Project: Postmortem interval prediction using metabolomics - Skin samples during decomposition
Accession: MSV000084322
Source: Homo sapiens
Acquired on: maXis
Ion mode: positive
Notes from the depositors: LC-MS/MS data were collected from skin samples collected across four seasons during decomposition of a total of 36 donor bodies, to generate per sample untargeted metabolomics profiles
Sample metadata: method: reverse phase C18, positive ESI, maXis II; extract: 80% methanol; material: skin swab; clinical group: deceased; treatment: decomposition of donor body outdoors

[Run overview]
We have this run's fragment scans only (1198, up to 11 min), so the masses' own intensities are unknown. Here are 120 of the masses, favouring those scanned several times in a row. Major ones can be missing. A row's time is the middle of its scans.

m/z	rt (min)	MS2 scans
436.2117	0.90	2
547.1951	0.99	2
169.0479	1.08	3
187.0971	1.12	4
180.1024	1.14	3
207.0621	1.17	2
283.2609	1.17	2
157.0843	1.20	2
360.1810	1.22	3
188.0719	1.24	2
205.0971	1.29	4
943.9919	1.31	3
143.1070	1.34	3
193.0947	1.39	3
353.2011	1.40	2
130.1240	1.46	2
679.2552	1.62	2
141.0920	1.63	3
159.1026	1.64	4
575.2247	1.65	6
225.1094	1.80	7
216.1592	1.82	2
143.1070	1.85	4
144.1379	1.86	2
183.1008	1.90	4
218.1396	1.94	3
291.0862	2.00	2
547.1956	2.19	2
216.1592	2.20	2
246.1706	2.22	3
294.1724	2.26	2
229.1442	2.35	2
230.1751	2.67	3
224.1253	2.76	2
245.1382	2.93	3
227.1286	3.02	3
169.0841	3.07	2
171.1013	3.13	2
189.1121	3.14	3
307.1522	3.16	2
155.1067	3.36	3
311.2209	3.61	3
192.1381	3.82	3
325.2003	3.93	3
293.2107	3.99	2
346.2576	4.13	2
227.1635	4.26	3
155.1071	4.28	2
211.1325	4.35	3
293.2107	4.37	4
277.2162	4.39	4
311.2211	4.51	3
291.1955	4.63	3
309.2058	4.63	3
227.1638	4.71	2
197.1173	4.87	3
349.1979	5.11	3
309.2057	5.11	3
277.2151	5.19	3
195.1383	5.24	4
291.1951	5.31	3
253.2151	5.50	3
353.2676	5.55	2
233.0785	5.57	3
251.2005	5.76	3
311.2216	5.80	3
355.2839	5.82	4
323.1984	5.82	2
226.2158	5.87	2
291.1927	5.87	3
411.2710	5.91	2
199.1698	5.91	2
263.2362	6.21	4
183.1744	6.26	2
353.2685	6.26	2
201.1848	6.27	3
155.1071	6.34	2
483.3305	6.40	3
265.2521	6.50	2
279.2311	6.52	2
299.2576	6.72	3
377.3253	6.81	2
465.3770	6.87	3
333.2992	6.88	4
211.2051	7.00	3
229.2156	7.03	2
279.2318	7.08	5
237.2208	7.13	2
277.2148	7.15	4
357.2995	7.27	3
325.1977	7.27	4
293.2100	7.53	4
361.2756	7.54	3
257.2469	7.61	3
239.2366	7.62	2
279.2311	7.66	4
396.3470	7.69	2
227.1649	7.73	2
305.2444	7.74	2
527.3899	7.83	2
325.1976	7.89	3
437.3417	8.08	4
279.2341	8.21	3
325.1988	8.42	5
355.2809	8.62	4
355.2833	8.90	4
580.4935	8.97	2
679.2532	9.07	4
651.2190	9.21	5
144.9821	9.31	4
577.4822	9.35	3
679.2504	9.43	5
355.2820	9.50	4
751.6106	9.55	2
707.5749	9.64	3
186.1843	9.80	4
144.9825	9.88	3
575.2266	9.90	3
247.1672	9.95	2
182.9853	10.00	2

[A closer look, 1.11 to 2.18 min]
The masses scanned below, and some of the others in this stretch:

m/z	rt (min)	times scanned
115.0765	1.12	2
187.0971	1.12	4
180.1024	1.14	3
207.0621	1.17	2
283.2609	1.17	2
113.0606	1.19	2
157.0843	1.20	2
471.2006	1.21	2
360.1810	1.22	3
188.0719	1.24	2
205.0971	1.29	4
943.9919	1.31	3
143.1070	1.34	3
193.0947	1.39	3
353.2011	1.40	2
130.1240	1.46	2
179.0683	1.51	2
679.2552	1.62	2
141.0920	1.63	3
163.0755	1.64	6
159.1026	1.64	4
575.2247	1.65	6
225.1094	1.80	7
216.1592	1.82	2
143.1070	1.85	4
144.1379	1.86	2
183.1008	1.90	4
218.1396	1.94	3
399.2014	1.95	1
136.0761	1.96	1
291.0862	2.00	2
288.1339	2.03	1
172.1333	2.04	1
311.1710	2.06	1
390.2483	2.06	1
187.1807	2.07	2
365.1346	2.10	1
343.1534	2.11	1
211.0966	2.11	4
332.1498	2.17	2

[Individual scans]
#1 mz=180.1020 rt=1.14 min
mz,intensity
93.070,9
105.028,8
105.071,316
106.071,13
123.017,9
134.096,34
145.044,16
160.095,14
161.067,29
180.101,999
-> C10H14NO2+; most likely C10H13NO2 as [M+H]+. No structure assigned. Confidence 0.97.
Candidates for C10H13NO2 [M+H]+, with the chance of each: 2-(2-phenylethylamino)acetic acid, O=C(O)CNCCc1ccccc1 (0.46); not listed (0.54)
Fragment ions: 105.071 C8H9+; 134.096 C9H12N+; 180.101 C10H14NO2+ (precursor)

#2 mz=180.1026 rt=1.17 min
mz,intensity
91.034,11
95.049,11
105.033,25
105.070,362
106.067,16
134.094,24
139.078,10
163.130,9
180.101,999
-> The ion is C10H14NO2+. Confidence 1.00.
Fragment ions: 105.033 C7H5O+; 105.070 C8H9+; 106.067 C7H8N+; 180.101 C10H14NO2+ (precursor)

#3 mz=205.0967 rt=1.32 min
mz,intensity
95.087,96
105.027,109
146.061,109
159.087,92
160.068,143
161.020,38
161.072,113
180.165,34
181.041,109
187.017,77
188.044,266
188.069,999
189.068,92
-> C11H13N2O2+; most likely C11H12N2O2 as [M+H]+. No structure assigned. Confidence 0.90.
Candidates for C11H12N2O2 [M+H]+, with the chance of each: 2-(1H-indol-3-ylmethylamino)acetic acid, O=C(O)CNCc1c[nH]c2ccccc12 (0.10); Tryptophan, NC(Cc1c[nH]c2ccccc12)C(=O)O (0.03); not listed (0.87)
Fragment ions: 95.087 C7H11+; 146.061 C9H8NO+; 161.072 C9H9N2O+; 188.069 C11H10NO2+; 189.068 C10H9N2O2+

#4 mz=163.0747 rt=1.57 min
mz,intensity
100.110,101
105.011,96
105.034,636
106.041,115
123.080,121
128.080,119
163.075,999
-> The ion is C10H11O2+. May be an in-source fragment. Confidence 0.99.
Fragment ions: 105.034 C7H5O+; 163.075 C10H11O2+ (precursor)

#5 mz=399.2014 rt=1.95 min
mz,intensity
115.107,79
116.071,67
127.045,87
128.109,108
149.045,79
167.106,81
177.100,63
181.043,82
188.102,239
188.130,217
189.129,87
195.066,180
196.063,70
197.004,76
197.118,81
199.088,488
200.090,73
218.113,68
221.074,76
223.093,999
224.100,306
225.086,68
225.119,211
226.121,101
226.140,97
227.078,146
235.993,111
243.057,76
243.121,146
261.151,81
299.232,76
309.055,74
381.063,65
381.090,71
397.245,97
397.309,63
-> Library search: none. No formula scored well. By mass alone: 128.109 C7H14NO+, 116.071 C5H10NO2+.

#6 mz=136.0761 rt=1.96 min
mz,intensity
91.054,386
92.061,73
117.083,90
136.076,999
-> The ion is C8H10NO+. Confidence 0.93.
Fragment ions: 91.054 C7H7+; 136.076 C8H10NO+ (precursor)

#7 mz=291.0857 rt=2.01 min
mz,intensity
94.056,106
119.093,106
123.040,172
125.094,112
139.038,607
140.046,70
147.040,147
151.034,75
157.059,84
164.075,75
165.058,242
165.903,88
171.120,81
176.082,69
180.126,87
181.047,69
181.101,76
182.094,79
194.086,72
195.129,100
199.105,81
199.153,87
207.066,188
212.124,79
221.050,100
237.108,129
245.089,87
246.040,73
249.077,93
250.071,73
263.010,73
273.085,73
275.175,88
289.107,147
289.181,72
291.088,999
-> [M+H]+ of C15H14O6; a weak lead is epicatechin, Oc1cc(O)c2c(c1)OC(c1ccc(O)c(O)c1)C(O)C2 or something close to it.

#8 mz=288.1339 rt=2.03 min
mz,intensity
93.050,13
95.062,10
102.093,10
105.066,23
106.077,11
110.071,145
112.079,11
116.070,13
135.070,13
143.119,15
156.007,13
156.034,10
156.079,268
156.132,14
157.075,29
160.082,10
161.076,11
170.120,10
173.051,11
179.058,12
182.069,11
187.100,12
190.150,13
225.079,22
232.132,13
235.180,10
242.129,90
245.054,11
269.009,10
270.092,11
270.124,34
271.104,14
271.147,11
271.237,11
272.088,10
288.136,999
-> The ion is C15H18N3O3+. Confidence 0.98. Likely class: Carboxylic acids and derivatives.
Fragment ions: 105.066 C3H9N2O2+; 110.071 C5H8N3+; 116.070 C5H10NO2+; 157.075 C10H9N2+; 232.132 C14H18NO2+; 242.129 C14H16N3O+; 270.124 C15H16N3O2+; 288.136 C15H18N3O3+ (precursor)

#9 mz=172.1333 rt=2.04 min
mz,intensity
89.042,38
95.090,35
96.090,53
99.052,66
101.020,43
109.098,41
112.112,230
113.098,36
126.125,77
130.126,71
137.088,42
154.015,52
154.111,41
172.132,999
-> C9H18NO2+; most likely C9H17NO2 as [M+H]+. No structure assigned.

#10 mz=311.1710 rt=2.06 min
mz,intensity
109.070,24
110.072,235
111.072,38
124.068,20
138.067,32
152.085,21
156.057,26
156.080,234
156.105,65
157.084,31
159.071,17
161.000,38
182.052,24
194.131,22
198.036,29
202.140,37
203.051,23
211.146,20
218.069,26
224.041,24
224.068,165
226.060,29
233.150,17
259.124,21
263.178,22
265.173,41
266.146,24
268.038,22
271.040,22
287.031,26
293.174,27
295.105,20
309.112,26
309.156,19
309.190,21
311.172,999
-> C14H23N4O4+; most likely C14H22N4O4 as [M+H]+. No structure assigned. This scan alone may not settle the call. Confidence 0.75.
Fragment ions: 110.072 C5H8N3+; 138.067 C6H8N3O+; 156.057 C9H6N3+; 156.080 C11H10N+; 211.146 C11H19N2O2+; 224.068 C9H10N3O4+; 233.150 C10H21N2O4+; 311.172 C14H23N4O4+ (precursor)

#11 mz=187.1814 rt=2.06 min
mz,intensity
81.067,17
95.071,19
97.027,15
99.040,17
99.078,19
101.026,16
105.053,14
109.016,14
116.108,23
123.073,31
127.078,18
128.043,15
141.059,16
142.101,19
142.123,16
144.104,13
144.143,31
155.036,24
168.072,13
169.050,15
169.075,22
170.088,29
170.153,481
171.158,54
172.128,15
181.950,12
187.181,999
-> C10H23N2O+; most likely C10H22N2O as [M+H]+. No structure assigned. This scan alone may not settle the call. Confidence 0.80.
Fragment ions: 116.108 C6H14NO+; 170.153 C10H20NO+; 187.181 C10H23N2O+ (precursor)

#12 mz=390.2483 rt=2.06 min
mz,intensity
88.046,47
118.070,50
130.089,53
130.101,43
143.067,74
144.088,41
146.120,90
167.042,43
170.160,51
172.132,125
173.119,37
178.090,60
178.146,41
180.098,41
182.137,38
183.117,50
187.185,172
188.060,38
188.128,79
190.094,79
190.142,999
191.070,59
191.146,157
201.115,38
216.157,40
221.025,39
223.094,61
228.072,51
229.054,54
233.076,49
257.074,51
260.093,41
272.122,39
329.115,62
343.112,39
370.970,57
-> Best ion formula, uncertain: C19H36NO7+. Confidence 0.57.
Candidates for C19H35NO7 [M+H]+, with the chance of each: CC(C)COC(=O)C(CCCO)N(C(=O)OC(C)(C)C)C(=O)OC(C)(C)C (0.09); COCCC(C(=O)OC(C)(C)C)N(C(=O)OC(C)(C)C)C(=O)OC(C)(C)C (0.06); CC(C)(C)OC(=O)C(CCCO)N(C(=O)OC(C)(C)C)C(=O)OC(C)(C)C (0.06); not listed (0.79)
Fragment ions: 172.132 C9H18NO2+; 178.146 C8H20NO3+; 183.117 C14H15+; 188.128 C9H18NO3+; 190.142 C9H20NO3+; 191.070 C11H11O3+

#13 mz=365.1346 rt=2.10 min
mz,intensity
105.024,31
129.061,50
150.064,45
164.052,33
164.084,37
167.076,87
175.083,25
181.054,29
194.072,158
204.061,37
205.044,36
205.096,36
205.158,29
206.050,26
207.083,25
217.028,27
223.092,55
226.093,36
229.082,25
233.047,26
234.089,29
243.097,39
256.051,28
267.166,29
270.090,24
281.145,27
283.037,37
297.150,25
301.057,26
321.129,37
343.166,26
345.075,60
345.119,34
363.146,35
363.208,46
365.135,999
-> Best ion formula, uncertain: C20H22NaO5+. This ion alone may not settle the call.

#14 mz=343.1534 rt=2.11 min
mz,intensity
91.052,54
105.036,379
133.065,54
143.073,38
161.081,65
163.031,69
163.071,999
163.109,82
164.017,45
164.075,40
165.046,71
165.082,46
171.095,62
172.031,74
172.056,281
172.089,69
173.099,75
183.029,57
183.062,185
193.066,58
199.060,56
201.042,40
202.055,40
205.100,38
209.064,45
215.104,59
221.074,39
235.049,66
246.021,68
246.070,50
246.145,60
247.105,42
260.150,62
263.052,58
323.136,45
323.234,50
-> The ion is C20H23O5+. Much of the strong signal is not assigned to this ion.

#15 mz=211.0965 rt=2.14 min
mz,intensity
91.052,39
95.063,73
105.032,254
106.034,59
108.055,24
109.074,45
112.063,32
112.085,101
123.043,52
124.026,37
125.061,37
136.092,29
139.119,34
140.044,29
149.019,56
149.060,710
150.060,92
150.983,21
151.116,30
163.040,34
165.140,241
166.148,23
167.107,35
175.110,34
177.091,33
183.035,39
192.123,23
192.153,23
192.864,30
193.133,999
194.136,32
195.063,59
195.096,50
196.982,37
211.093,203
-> The ion is C11H15O4+. This scan alone may not settle the call.

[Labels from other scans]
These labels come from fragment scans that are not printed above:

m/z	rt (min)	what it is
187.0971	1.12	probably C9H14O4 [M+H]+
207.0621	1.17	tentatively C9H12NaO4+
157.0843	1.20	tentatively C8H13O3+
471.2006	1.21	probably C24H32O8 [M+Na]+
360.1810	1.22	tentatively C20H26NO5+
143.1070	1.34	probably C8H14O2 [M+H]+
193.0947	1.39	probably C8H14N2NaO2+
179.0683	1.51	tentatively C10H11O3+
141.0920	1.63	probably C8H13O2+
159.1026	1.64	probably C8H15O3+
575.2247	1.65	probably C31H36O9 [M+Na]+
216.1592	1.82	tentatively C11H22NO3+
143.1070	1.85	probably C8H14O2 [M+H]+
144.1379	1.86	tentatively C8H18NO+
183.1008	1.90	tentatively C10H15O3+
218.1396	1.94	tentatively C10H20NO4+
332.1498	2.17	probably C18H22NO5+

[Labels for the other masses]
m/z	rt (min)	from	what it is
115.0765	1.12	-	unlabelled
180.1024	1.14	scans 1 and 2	probably C10H13NO2 [M+H]+
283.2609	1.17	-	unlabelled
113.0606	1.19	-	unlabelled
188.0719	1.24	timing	probably [M+H-NH3]+ of the molecule that gives 205.0971 (C11H12N2O2)
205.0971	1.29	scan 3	probably C11H12N2O2 [M+H]+
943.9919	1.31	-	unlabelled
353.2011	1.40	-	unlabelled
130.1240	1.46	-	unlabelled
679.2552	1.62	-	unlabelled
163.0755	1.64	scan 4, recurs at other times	C10H11O2+ (perhaps background, or a peak's tail)
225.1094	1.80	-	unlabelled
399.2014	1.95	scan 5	unlabelled
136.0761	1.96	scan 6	C8H10NO+
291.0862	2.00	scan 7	tentatively epicatechin or an isomer, C15H14O6 [M+H]+
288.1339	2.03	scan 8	C15H18N3O3+
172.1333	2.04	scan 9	probably C9H17NO2 [M+H]+
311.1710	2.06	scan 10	probably C14H22N4O4 [M+H]+
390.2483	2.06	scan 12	tentatively C19H36NO7+
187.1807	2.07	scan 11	probably C10H22N2O [M+H]+
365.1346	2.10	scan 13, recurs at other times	tentatively C20H22NaO5+ (perhaps background, or a peak's tail)
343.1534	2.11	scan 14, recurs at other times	probably C20H23O5+ (the spectrum may be mixed) (perhaps background, or a peak's tail)
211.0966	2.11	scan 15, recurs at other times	probably C11H15O4+ (perhaps background, or a peak's tail)

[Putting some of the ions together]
- At 1.29 min, 2 masses probably come from one molecule, C11H12N2O2: 205.0971 [M+H]+ and 188.0719 [M+H-NH3]+.